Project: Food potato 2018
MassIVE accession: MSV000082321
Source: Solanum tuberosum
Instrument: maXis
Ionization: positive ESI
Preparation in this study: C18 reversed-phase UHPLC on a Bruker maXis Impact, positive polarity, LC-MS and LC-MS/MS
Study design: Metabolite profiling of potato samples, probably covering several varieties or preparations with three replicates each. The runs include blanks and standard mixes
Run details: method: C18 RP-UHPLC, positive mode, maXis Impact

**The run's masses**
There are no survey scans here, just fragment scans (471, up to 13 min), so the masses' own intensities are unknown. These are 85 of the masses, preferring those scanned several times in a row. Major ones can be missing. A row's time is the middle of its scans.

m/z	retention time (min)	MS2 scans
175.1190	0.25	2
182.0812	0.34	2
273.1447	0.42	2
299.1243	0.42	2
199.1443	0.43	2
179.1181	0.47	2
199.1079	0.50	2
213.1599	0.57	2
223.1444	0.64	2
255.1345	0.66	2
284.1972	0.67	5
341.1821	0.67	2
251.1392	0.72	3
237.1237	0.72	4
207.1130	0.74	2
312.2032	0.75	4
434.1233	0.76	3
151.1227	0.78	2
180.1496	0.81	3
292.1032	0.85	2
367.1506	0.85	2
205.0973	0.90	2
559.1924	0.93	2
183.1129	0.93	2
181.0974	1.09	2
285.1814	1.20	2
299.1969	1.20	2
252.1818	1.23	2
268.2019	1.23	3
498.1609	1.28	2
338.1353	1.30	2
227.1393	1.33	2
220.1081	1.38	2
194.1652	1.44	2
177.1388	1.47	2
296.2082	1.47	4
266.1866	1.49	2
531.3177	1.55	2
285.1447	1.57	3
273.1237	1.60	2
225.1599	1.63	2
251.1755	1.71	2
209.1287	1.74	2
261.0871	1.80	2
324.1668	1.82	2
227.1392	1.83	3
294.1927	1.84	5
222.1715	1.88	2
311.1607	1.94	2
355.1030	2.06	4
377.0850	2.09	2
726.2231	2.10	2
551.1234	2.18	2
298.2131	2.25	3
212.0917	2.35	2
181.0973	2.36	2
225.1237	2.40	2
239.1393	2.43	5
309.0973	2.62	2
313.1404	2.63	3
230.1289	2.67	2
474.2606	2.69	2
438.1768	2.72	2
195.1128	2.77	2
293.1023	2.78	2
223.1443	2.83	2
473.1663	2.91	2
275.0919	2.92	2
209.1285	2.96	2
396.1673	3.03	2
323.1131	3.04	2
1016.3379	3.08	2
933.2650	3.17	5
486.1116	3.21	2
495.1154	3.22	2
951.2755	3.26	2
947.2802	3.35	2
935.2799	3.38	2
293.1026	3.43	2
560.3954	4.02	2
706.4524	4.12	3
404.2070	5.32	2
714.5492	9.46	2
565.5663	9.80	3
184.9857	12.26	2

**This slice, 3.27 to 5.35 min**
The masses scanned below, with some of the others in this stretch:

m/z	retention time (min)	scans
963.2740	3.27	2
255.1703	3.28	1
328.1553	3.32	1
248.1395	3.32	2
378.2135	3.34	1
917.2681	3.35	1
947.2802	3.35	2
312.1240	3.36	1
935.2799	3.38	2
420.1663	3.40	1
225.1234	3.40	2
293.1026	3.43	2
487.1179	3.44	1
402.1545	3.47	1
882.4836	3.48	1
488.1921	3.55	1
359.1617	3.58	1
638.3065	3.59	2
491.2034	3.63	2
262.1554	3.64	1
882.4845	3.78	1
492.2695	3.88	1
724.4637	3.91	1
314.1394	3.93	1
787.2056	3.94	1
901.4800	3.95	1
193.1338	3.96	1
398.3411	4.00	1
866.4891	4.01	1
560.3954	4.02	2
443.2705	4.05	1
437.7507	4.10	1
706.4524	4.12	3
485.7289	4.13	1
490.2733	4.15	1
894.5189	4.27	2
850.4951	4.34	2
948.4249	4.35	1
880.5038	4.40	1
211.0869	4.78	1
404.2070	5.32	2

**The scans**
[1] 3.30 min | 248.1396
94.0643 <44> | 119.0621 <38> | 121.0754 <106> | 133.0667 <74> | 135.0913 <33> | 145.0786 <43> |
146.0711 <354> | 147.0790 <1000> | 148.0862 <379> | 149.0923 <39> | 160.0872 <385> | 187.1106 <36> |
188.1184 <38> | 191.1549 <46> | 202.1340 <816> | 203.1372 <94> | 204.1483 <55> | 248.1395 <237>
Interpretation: Ion C13H18N3O2+, likely [M+H]+ of C13H17N3O2; structure open.
Peak assignments:
  94.0643: C6H8N+ (loss of C7H10N2O2)
  121.0754: C7H9N2+ (loss of C6H9NO2)
  146.0711: C8H8N3+ (loss of C5H10O2)
  147.0790: C8H9N3+•
  148.0862: C8H10N3+ (loss of C5H8O2)
  160.0872: C9H10N3+ (loss of C4H8O2)
  202.1340: C12H16N3+ (loss of CH2O2)
  248.1395: C13H18N3O2+ (precursor)

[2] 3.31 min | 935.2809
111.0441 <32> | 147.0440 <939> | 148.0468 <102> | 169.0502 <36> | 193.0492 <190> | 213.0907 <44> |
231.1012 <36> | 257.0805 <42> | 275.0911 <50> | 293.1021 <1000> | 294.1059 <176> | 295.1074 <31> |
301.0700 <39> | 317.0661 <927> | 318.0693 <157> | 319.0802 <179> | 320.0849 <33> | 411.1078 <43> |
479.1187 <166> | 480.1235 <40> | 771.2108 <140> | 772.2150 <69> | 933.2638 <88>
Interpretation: Ion formula probably C43H51O23+.
Peak assignments:
  147.0440: C9H7O2+
  193.0492: C10H9O4+
  213.0907: C14H13O2+
  257.0805: C15H13O4+
  275.0911: C15H15O5+
  293.1021: C15H17O6+
  317.0661: C16H13O7+
  319.0802: C16H15O7+
  411.1078: C22H19O8+
  479.1187: C22H23O12+
  771.2108: C37H39O18+ (loss of C6H12O5)

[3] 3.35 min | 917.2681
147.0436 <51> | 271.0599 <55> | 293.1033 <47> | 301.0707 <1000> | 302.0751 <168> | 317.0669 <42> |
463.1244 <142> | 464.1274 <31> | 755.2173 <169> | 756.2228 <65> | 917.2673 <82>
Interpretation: Level 2: C43H49O22 | [M]+ | COc1cc(-c2[o+]c3cccc(OC4OC(CO)C(O)C(O)C4O)c3cc2OC2OC(COC3OC(C)C(OC(=O)C=Cc4ccc(O)cc4)C(O)C3O)C(O)C(O)C2O)cc(O)c1O Stereochemistry is not determined.
Peak assignments:
  147.0436: C9H7O2+
  271.0599: C15H11O5+
  293.1033: C15H17O6+
  301.0707: C16H13O6+
  317.0669: C16H13O7+
  463.1244: C22H23O11+
  755.2173: C37H39O17+ (loss of C6H10O5)
  917.2673: C43H49O22+ (precursor)

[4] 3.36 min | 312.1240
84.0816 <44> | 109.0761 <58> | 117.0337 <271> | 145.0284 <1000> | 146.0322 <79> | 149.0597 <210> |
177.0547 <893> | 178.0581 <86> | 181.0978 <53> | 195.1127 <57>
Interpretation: Ion formula C18H18NO4+; adduct and structure open.
Peak assignments:
  84.0816: C5H10N+
  117.0337: C8H5O+ (loss of C10H13NO3)
  145.0284: C9H5O2+ (loss of C9H13NO2)
  149.0597: C9H9O2+ (loss of C9H9NO2)
  177.0547: C10H9O3+ (loss of C8H9NO)

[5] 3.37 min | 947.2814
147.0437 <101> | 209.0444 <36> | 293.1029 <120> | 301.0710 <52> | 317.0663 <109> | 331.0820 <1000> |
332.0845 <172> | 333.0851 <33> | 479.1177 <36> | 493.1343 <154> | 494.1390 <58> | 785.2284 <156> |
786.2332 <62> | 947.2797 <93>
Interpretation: Tentatively Malvidin-3-(p-coumaroyl)-rutinoside-5-glucoside, COc1cc(-c2[o+]c3cc(O)cc(OC4OC(CO)C(O)C(O)C4O)c3cc2OC2OC(COC3OC(C)C(OC(=O)C=Cc4ccc(O)cc4)C(O)C3O)C(O)C(O)C2O)cc(OC)c1O or a related isomer (C44H51O23, [M]+).
Peak assignments:
  147.0437: C9H7O2+
  293.1029: C15H17O6+
  301.0710: C16H13O6+
  317.0663: C16H13O7+
  331.0820: C17H15O7+
  493.1343: C23H25O12+
  785.2284: C38H41O18+ (loss of C6H10O5)
  947.2797: C44H51O23+ (precursor)

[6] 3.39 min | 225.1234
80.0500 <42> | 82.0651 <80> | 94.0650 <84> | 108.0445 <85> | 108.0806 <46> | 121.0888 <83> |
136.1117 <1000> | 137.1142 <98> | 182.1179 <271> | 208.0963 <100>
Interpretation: Ion C11H17N2O3+, likely [M+H]+ of C11H16N2O3; structure open.
Peak assignments:
  80.0500: C5H6N+ (loss of C6H11NO3)
  82.0651: C5H8N+ (loss of C6H9NO3)
  94.0650: C6H8N+ (loss of C5H9NO3)
  108.0445: C6H6NO+ (loss of C5H11NO2)
  108.0806: C7H10N+ (loss of C4H7NO3)
  136.1117: C9H14N+ (loss of C2H3NO3)
  182.1179: C10H16NO2+ (loss of HNCO)
  208.0963: C11H14NO3+ (loss of NH3)

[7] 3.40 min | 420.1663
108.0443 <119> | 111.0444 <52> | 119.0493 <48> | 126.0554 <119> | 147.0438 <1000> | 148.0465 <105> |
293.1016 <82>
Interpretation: Ion formula probably C21H26NO8+.
Peak assignments:
  108.0443: C6H6NO+
  111.0444: C6H7O2+
  119.0493: C8H7O+
  126.0554: C6H8NO2+
  147.0438: C9H7O2+
  293.1016: C15H17O6+ (loss of C6H9NO2)

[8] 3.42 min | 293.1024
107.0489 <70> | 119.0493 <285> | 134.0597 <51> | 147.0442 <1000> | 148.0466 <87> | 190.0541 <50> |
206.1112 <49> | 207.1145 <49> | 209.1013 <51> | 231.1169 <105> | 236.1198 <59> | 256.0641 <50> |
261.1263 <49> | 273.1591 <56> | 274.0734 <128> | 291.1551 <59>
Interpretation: Ion formula C15H17O6+; adduct and structure open. Class: Cinnamic acids and derivatives.
Peak assignments:
  107.0489: C7H7O+ (loss of C8H10O5)
  119.0493: C8H7O+ (loss of C7H10O5)
  147.0442: C9H7O2+ (loss of C6H10O4)

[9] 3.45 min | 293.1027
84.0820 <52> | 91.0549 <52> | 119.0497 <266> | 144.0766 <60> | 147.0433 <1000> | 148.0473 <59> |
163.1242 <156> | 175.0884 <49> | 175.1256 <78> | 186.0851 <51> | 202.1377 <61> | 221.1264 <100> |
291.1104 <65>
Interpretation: Ion formula C15H17O6+; adduct and structure open. This scan alone may not settle the call.
Peak assignments:
  91.0549: C7H7+
  119.0497: C8H7O+ (loss of C7H10O5)
  147.0433: C9H7O2+ (loss of C6H10O4)

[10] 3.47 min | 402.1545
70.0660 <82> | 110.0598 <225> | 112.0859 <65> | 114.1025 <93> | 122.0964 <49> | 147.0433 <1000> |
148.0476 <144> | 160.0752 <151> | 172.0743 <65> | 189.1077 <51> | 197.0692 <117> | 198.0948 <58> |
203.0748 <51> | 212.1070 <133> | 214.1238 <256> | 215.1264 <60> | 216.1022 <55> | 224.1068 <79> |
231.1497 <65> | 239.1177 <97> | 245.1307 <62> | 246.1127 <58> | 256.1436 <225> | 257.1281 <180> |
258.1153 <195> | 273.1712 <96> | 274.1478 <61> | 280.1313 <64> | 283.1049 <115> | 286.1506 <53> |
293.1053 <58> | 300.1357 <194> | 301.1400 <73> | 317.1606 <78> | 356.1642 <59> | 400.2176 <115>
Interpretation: Fragments with one fitting formula: 114.1025 C5H12N3+, 110.0598 C6H8NO+. Formula: undetermined. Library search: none.

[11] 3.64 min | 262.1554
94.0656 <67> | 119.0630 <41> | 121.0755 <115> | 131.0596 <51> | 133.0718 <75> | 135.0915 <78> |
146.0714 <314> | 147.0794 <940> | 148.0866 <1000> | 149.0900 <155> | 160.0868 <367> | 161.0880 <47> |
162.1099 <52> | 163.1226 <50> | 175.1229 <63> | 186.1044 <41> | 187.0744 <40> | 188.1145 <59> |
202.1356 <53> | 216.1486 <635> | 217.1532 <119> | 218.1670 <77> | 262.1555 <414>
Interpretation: Ion C14H20N3O2+, likely [M+H]+ of C14H19N3O2; structure open.
Peak assignments:
  94.0656: C6H8N+ (loss of C8H12N2O2)
  121.0755: C7H9N2+ (loss of C7H11NO2)
  131.0596: C8H7N2+ (loss of C6H13NO2)
  135.0915: C8H11N2+ (loss of C6H9NO2)
  146.0714: C8H8N3+ (loss of C6H12O2)
  147.0794: C8H9N3+•
  148.0866: C8H10N3+ (loss of C6H10O2)
  160.0868: C9H10N3+ (loss of C5H10O2)
  163.1226: C10H15N2+ (loss of C4H5NO2)
  175.1229: C11H15N2+ (loss of C3H5NO2)
  216.1486: C13H18N3+ (loss of CH2O2)
  262.1555: C14H20N3O2+ (precursor)

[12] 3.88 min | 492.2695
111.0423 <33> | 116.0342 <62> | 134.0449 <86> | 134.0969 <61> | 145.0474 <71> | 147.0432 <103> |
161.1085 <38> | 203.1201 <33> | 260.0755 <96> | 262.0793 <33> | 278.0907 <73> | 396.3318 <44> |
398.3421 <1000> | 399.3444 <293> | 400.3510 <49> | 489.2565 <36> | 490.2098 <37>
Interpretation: Fragments with one fitting formula: 134.0969 C9H12N+, 116.0342 C4H6NO3+. Formula: undetermined. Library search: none.

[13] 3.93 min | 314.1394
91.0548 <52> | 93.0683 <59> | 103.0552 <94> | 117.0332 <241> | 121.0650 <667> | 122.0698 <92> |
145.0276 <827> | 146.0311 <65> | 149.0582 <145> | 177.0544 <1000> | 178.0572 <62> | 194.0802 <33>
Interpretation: Level 2: feruloyltyramine | C18H19NO4 | [M+H]+ | COc1cc(C=CC(=O)NCCc2ccc(O)cc2)ccc1O.
Peak assignments:
  91.0548: C7H7+ benzyl/tropylium
  103.0552: C8H7+
  117.0332: C8H5O+ (loss of C10H15NO3)
  121.0650: C8H9O+ (piece *CCc1ccc(O)cc1)
  145.0276: C9H5O2+ (loss of C9H15NO2)
  177.0544: C10H9O3+ feruloyl acylium
  194.0802: C10H12NO3+ (piece *NC(=O)C=Cc1ccc(O)c(OC)c1)

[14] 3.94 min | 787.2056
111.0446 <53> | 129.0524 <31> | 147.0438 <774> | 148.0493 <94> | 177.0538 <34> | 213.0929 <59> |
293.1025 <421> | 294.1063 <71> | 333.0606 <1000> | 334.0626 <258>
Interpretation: Ion formula C37H39O19+; adduct and structure open. Class: Flavonoids.
Peak assignments:
  111.0446: C6H7O2+
  147.0438: C9H7O2+
  293.1025: C15H17O6+
  333.0606: C16H13O8+

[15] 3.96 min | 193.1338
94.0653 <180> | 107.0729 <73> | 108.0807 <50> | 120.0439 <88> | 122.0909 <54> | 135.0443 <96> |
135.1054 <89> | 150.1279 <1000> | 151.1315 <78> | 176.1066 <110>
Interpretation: Ion C11H17N2O+, likely [M+H]+ of C11H16N2O; structure open.
Peak assignments:
  94.0653: C6H8N+ (loss of C5H9NO)
  108.0807: C7H10N+ (loss of C4H7NO)
  120.0439: C7H6NO+ (loss of C4H11N)
  150.1279: C10H16N+ (loss of HNCO)
  176.1066: C11H14NO+ (loss of NH3)

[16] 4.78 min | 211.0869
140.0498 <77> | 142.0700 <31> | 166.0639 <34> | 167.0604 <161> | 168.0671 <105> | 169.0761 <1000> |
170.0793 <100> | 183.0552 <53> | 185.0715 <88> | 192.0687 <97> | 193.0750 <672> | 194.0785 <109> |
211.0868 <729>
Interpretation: [M+H]+ of 1-acetyl beta carboline (C13H10N2O); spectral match. CC(=O)c1nccc2c1[nH]c1ccccc12 A positional isomer or stereoisomer could give the same spectrum.
Peak assignments:
  167.0604: C11H7N2+ (loss of C2H4O)
  169.0761: C11H9N2+ (loss of C2H2O)
  185.0715: C11H9N2O+ (loss of C2H2)
  211.0868: C13H11N2O+ (precursor)

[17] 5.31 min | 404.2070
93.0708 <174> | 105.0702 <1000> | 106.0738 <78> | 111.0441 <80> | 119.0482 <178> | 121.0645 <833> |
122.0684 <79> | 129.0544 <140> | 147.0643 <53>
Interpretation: Ion formula C22H30NO6+; adduct and structure open.
Peak assignments:
  93.0708: C7H9+
  105.0702: C8H9+
  111.0441: C6H7O2+
  119.0482: C8H7O+
  121.0645: C8H9O+
  129.0544: C6H9O3+
  147.0643: C6H11O4+

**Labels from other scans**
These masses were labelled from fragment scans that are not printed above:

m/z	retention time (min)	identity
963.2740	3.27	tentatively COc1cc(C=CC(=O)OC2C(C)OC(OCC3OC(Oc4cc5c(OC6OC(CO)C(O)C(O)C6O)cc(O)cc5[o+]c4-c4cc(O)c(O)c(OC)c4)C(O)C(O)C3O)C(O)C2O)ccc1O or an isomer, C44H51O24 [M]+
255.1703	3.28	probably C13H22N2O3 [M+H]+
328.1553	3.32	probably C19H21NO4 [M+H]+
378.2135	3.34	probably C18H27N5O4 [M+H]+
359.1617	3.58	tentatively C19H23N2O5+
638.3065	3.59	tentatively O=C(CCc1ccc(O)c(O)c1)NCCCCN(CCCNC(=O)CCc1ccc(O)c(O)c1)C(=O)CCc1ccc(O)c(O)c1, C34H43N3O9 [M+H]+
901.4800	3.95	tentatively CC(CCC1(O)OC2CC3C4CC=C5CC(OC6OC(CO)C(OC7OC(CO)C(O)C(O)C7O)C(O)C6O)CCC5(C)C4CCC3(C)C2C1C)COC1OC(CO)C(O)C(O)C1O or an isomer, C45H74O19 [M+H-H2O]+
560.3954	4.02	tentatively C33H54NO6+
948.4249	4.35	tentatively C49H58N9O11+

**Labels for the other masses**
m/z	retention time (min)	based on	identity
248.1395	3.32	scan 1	probably C13H17N3O2 [M+H]+
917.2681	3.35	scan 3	putatively COc1cc(-c2[o+]c3cccc(OC4OC(CO)C(O)C(O)C4O)c3cc2OC2OC(COC3OC(C)C(OC(=O)C=Cc4ccc(O)cc4)C(O)C3O)C(O)C(O)C2O)cc(O)c1O or an isomer, C43H49O22 [M]+
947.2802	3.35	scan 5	tentatively Malvidin-3-(p-coumaroyl)-rutinoside-5-glucoside or an isomer, C44H51O23 [M]+
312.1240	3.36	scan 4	C18H18NO4+
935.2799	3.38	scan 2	tentatively C43H51O23+
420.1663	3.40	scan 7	tentatively C21H26NO8+
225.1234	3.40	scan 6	probably C11H16N2O3 [M+H]+
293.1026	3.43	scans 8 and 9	C15H17O6+
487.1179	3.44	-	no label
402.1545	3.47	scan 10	no label
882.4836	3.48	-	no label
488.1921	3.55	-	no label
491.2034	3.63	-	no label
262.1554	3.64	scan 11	probably C14H19N3O2 [M+H]+
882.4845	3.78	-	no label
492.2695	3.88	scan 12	no label
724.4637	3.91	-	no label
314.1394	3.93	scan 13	putatively feruloyltyramine, C18H19NO4 [M+H]+
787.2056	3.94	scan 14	C37H39O19+
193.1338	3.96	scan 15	probably C11H16N2O [M+H]+
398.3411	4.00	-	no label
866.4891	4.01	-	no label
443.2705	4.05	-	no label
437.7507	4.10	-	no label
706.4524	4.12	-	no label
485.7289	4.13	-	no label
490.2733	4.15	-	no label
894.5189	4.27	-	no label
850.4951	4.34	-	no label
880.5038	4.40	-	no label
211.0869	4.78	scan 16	putatively 1-acetyl beta carboline, C13H10N2O [M+H]+
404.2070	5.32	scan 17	C22H30NO6+